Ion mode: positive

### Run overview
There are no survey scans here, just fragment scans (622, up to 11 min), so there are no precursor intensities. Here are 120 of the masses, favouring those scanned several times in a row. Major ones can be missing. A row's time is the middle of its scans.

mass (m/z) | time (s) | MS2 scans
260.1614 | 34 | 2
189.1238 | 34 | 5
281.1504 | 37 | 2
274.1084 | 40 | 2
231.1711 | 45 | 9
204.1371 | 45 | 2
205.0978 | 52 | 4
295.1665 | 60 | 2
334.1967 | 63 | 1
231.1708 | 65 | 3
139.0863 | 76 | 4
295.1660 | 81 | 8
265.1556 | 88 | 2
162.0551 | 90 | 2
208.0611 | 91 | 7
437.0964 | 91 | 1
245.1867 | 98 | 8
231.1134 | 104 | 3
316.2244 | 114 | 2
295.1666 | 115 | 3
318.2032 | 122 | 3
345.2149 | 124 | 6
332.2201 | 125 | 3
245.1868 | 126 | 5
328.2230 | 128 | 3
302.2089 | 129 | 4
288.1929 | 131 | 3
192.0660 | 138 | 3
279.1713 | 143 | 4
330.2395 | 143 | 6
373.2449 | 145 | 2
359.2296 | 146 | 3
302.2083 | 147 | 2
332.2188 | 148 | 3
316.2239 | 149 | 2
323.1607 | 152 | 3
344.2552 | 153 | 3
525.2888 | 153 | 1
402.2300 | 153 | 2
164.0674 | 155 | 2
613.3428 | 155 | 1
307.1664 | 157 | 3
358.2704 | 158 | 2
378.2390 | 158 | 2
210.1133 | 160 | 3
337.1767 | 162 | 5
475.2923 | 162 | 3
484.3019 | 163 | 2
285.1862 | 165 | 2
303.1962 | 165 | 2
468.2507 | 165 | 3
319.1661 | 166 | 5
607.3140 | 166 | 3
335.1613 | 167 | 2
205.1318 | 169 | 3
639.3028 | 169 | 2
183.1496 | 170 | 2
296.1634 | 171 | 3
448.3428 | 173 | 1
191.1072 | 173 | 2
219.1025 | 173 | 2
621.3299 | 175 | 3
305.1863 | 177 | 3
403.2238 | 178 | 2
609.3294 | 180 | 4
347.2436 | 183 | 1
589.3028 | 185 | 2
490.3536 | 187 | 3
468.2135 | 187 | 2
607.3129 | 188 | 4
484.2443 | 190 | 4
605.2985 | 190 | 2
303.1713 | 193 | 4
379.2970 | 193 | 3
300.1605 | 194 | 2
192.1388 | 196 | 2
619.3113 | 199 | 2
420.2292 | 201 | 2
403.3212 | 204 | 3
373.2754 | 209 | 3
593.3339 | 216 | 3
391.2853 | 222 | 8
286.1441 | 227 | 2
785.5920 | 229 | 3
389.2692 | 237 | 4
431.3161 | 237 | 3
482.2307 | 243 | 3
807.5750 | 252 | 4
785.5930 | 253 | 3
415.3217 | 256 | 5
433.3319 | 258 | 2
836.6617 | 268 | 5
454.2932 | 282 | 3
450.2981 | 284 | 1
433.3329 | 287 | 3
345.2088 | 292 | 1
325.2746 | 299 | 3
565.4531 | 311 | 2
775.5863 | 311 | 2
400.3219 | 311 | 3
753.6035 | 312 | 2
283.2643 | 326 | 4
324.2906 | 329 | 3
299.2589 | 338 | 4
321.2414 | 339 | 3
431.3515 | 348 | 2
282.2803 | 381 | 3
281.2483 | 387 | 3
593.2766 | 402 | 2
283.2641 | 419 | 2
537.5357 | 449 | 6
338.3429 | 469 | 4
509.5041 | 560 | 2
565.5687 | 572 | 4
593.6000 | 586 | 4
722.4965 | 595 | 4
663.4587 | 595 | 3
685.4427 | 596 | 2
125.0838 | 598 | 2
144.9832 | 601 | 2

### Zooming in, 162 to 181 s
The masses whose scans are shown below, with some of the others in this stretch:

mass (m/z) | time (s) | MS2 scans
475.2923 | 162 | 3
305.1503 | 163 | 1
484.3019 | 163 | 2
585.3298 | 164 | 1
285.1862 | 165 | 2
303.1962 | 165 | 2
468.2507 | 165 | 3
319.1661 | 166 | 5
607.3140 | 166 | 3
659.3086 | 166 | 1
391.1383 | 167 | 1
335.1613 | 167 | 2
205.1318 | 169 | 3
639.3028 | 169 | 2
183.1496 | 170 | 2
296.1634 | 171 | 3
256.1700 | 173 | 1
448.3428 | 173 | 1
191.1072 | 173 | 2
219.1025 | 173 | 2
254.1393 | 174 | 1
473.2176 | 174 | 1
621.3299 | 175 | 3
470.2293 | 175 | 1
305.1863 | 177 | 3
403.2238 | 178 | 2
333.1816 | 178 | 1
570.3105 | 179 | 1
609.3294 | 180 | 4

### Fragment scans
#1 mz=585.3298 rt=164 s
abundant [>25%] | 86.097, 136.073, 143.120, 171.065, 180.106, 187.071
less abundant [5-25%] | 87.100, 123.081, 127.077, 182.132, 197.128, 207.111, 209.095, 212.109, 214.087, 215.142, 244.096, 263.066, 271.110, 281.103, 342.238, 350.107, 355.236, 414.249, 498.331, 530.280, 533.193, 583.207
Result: By mass alone: 123.081 C8H11O+, 86.097 C5H12N+. Often a marker: 86.097 (leucine or isoleucine immonium); isomers are possible.

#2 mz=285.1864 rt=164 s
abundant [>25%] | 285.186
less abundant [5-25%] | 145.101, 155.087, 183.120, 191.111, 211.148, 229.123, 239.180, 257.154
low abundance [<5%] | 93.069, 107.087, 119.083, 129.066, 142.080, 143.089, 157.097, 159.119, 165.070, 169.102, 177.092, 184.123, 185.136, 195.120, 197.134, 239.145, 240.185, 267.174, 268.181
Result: The ion is C19H25O2+. A better scan would help confirm this.
Peak formulas, by exact mass:
  93.069 C7H9+
  145.101 C11H13+
  197.134 C15H17+ loss of C4H8O2
  211.148 C16H19+ loss of C3H6O2
  229.123 C15H17O2+ loss of C4H8
  239.180 C18H23+ loss of CH2O2
  257.154 C17H21O2+ loss of C2H4
  267.174 C19H23O+ loss of H2O
  268.181 C19H24O+•
  285.186 precursor

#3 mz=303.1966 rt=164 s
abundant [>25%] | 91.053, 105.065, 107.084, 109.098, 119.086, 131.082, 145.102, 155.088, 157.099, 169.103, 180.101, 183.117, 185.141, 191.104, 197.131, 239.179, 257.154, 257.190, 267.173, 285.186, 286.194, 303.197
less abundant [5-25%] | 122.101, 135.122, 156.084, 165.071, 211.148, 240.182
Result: The ion is C19H27O3+.

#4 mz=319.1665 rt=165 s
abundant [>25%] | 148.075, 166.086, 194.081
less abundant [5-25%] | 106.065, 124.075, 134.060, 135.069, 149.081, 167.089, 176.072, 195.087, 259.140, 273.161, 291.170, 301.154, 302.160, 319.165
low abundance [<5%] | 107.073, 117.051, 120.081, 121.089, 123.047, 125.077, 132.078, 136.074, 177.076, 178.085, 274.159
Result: Ion C17H23N2O4+, likely [M+H]+ of C17H22N2O4; structure open.
Peak formulas, by exact mass:
  106.065 C7H8N+
  124.075 C7H10NO+
  134.060 C8H8NO+
  148.075 C9H10NO+
  166.086 C9H12NO2+
  194.081 C10H12NO3+
  273.161 C16H21N2O2+ loss of CH2O2
  291.170 C16H23N2O3+ loss of CO
  301.154 C17H21N2O3+ loss of H2O
  319.165 precursor

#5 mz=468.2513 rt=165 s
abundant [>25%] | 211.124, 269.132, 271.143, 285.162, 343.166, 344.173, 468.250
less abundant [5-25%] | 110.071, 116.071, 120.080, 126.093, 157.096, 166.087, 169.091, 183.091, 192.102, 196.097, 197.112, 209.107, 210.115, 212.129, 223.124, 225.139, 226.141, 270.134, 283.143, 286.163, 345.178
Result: By mass alone: 120.080 C8H10N+, 116.071 C5H10NO2+.

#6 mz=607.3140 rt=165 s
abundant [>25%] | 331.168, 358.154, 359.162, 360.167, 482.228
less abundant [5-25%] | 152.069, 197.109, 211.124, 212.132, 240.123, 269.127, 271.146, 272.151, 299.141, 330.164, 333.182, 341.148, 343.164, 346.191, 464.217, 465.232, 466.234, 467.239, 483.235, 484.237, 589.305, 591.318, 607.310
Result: Ion formula probably C33H43N4O7+.
Peak formulas, by exact mass:
  240.123 C12H18NO4+
  269.127 C16H17N2O2+
  271.146 C21H19+
  299.141 C17H19N2O3+
  330.164 C14H24N3O6+
  331.168 C23H23O2+
  341.148 C19H21N2O4+
  343.164 C19H23N2O4+
  346.191 C22H24N3O+
  358.154 C22H20N3O2+
  464.217 C26H30N3O5+
  465.232 C22H33N4O7+
  482.228 C26H32N3O6+
  483.235 C28H35O7+
  589.305 C33H41N4O6+ loss of H2O
  607.310 precursor

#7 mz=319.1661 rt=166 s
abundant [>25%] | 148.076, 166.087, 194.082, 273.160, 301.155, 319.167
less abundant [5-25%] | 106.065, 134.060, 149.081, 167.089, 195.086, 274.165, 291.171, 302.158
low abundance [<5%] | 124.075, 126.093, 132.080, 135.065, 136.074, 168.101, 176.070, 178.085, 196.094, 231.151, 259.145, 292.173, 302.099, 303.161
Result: Ion C17H23N2O4+, likely [M+H]+ of C17H22N2O4; structure open.
Peak formulas, by exact mass:
  106.065 C7H8N+
  134.060 C8H8NO+
  148.076 C9H10NO+
  166.087 C9H12NO2+
  194.082 C10H12NO3+
  273.160 C16H21N2O2+ loss of CH2O2
  291.171 C16H23N2O3+ loss of CO
  301.155 C17H21N2O3+ loss of H2O
  319.167 precursor

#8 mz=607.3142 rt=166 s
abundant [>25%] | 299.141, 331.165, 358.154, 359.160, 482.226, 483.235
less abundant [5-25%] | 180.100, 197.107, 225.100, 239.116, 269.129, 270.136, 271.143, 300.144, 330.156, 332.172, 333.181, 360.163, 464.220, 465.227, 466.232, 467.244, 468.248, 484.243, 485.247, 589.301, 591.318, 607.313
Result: Ion formula probably C33H43N4O7+.
Peak formulas, by exact mass:
  197.107 C13H13N2+
  239.116 C12H17NO4+•
  269.129 C16H17N2O2+
  271.143 C16H19N2O2+
  331.165 C18H23N2O4+
  333.181 C18H25N2O4+
  358.154 C22H20N3O2+
  359.160 C19H23N2O5+
  465.227 C28H33O6+
  466.232 C26H32N3O5+
  467.244 C28H35O6+
  468.248 C26H34N3O5+
  482.226 C26H32N3O6+
  483.235 C28H35O7+
  484.243 C26H34N3O6+
  589.301 C33H41N4O6+ loss of H2O
  607.313 precursor

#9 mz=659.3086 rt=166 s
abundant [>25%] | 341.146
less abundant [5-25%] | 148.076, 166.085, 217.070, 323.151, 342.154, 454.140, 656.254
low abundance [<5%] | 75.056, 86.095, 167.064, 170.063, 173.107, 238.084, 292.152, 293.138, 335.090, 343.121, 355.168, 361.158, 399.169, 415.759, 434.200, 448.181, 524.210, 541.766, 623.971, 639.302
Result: Elutes with scan 4, and together they fit one molecule, C17H22N2O4, as [M+H]+ there and [2M+Na]+ here. So this ion is probably C34H44N4NaO8+.
Peak formulas, by exact mass:
  148.076 C9H10NO+
  166.085 C9H12NO2+
  454.140 C24H21N3NaO5+

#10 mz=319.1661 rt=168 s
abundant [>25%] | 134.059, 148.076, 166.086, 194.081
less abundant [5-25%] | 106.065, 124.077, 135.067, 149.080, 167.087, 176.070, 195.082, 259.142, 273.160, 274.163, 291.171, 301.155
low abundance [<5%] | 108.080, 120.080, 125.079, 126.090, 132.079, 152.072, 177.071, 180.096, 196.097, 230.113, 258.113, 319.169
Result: Ion C17H23N2O4+, likely [M+H]+ of C17H22N2O4; structure open.
Peak formulas, by exact mass:
  106.065 C7H8N+
  120.080 C8H10N+
  124.077 C7H10NO+
  134.059 C8H8NO+
  148.076 C9H10NO+
  166.086 C9H12NO2+
  176.070 C10H10NO2+
  194.081 C10H12NO3+
  258.113 C15H16NO3+ loss of C2H7NO
  259.142 C15H19N2O2+ loss of C2H4O2
  273.160 C16H21N2O2+ loss of CH2O2
  291.171 C16H23N2O3+ loss of CO
  301.155 C17H21N2O3+ loss of H2O

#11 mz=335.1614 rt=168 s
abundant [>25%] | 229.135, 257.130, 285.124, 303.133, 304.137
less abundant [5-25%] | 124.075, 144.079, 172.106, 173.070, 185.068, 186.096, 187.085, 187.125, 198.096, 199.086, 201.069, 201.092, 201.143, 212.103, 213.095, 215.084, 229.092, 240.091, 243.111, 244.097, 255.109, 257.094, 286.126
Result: Ion C17H23N2O5+, likely [M+H]+ of C17H22N2O5; structure open.
Peak formulas, by exact mass:
  124.075 C7H10NO+
  173.070 C10H9N2O+
  187.085 C11H11N2O+
  199.086 C12H11N2O+
  201.069 C16H9+
  229.135 C14H17N2O+
  243.111 C14H15N2O2+ loss of C3H8O3
  244.097 C14H14NO3+ loss of C3H9NO2
  257.130 C15H17N2O2+ loss of C2H6O3
  285.124 C16H17N2O3+
  303.133 C16H19N2O4+ loss of CH4O

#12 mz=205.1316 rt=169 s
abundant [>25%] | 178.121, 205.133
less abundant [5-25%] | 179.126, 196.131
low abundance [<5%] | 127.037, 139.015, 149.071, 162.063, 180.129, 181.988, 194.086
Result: The ion is C10H18N2NaO+.
Peak formulas, by exact mass:
  178.121 C9H17NNaO+ loss of HCN
  205.133 precursor

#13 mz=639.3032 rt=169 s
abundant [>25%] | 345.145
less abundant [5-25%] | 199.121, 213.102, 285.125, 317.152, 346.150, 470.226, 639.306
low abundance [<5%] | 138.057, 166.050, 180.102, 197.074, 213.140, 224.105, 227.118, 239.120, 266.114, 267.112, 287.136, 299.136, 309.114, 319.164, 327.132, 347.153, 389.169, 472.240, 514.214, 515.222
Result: Ion C33H43N4O9+, likely [M+H]+ of C33H42N4O9; structure open.
Peak formulas, by exact mass:
  180.102 C10H14NO2+
  213.102 C13H13N2O+
  285.125 C16H17N2O3+
  319.164 C17H23N2O4+
  345.145 C18H21N2O5+
  639.306 precursor

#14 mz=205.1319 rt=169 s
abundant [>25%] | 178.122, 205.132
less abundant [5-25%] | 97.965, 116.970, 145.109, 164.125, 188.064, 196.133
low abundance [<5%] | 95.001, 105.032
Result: The ion is C10H18N2NaO+. A better scan would help confirm this.

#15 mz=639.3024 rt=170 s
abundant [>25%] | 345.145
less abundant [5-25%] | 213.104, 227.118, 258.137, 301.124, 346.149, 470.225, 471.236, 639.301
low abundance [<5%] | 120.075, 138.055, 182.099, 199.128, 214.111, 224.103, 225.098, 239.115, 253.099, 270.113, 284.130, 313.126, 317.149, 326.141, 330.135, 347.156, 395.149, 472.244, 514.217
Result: Ion formula probably C33H43N4O9+.
Peak formulas, by exact mass:
  138.055 C7H8NO2+
  224.103 C10H14N3O3+
  227.118 C14H15N2O+
  345.145 C18H21N2O5+
  470.225 C22H34N2O9+•
  639.301 precursor

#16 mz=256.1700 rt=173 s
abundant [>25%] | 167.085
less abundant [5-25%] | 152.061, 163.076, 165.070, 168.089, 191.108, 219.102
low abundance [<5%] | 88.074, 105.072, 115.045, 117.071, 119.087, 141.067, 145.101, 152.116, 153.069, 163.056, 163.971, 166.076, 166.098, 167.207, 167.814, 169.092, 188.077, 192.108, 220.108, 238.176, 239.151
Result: Ranked ion formulas (unconfirmed): C17H22NO+ 0.49.

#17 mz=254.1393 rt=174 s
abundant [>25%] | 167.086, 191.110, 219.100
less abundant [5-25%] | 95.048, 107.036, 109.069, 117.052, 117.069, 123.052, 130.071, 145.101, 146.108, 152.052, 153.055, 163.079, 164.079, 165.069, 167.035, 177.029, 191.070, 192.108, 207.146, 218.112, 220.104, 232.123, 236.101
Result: Ion formula probably C13H20NO4+. A better scan would help confirm this.

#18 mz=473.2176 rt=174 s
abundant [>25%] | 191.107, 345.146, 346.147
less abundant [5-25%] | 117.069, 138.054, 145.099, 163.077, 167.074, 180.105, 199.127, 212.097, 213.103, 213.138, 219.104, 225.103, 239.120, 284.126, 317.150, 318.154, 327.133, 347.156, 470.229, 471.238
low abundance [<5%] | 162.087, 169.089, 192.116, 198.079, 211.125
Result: The ion is C26H33O8+. A better scan would help confirm this.
Peak formulas, by exact mass:
  117.069 C9H9+
  191.107 C12H15O2+
  345.146 C23H21O3+

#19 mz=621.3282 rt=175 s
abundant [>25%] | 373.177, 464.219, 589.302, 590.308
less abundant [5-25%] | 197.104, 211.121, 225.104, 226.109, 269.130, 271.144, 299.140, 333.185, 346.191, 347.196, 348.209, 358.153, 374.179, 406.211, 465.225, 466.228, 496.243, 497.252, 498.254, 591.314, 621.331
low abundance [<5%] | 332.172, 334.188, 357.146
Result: Ion C34H45N4O7+, likely [M+H]+ of C34H44N4O7; structure open.
Structure candidates for C34H44N4O7 [M+H]+, most likely first:
  0.08 CCC1=C(C)C(Cc2[nH]c(C=C3N=C(C=C4NC(=O)C(C)C4C(C)OC)C(C)=C3CCC(=O)O)c(CCC(=O)O)c2C)NC1=O (in silico)
  0.05 CCC1=C(C)C(=O)NC1Cc1[nH]c(C=C2N=C(C=C3NC(=O)C(C)C3C(C)OC)C(C)=C2CCC(=O)O)c(CCC(=O)O)c1C (in silico)
  0.87 none of these
Peak formulas, by exact mass:
  269.130 C21H17+
  271.144 C16H19N2O2+
  299.140 C17H19N2O3+
  333.185 C23H25O2+
  346.191 C22H24N3O+
  358.153 C22H20N3O2+
  373.177 C20H25N2O5+
  406.211 C24H28N3O3+
  465.225 C28H33O6+
  496.243 C27H34N3O6+
  497.252 C29H37O7+
  589.302 C33H41N4O6+ loss of CH4O
  591.314 C33H43N4O6+ loss of CH2O
  621.331 precursor

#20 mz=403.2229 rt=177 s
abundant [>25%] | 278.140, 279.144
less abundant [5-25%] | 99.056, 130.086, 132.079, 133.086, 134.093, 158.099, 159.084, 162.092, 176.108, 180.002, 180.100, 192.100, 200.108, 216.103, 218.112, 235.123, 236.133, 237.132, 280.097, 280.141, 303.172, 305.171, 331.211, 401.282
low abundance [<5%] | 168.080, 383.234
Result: By mass alone: 133.086 C6H13O3+, 99.056 C4H7N2O+.

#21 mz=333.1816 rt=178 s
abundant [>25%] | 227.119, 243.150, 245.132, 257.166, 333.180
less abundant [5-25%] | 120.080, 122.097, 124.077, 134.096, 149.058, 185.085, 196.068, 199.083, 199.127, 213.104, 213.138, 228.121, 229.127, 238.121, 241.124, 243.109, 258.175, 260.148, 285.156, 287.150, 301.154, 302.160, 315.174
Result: Mass differences fit CH4O to 301.154. By mass alone: 134.096 C9H12N+, 122.097 C8H12N+, 120.080 C8H10N+. Often a marker: 120.080 (phenylalanine immonium); isomers are possible.

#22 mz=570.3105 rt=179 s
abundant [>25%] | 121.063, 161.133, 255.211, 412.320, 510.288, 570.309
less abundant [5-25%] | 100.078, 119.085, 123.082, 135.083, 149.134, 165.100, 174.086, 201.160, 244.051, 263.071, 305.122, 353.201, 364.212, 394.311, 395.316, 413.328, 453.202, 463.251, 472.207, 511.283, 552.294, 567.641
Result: Ion formula probably C29H48NO8S+. A better scan would help confirm this.
Peak formulas, by exact mass:
  119.085 C9H11+
  135.083 C6H15OS+
  161.133 C12H17+
  255.211 C19H27+
  263.071 C17H11O3+
  364.212 C20H30NO5+
  395.316 C24H43O4+
  412.320 C27H42NO2+
  413.328 C24H45O5+
  463.251 C26H39O5S+
  510.288 C27H44NO6S+ loss of C2H4O2
  570.309 precursor

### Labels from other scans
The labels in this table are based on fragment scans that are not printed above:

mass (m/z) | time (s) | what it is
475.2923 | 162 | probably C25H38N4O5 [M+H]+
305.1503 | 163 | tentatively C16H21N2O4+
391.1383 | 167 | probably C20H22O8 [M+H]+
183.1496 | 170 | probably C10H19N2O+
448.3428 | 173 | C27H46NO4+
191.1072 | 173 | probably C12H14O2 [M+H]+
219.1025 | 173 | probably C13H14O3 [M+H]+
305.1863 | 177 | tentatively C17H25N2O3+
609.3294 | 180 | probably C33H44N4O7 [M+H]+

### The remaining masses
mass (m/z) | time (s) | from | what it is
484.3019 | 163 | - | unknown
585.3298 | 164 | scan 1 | unknown
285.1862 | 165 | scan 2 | probably C19H25O2+
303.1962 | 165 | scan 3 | probably C19H27O3+
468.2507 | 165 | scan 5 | unknown
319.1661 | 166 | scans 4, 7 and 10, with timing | probably [M+H]+ of the molecule that gives 659.3086 (C17H22N2O4)
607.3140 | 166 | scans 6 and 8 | tentatively C33H43N4O7+
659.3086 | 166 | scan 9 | probably C17H22N2O4 [2M+Na]+
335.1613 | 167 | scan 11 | probably C17H22N2O5 [M+H]+
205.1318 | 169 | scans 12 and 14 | C10H18N2NaO+
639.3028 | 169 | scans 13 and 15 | probably C33H42N4O9 [M+H]+
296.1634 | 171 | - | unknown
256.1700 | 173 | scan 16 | unknown
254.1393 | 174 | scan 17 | tentatively C13H20NO4+
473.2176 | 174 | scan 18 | probably C26H33O8+
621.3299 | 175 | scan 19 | probably C34H44N4O7 [M+H]+
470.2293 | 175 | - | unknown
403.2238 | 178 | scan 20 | unknown
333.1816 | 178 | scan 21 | unknown
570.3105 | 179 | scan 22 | tentatively C29H48NO8S+

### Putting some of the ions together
- At 166 s, 2 masses probably come from one molecule, C17H22N2O4: 659.3086 [2M+Na]+ and 319.1661 [M+H]+.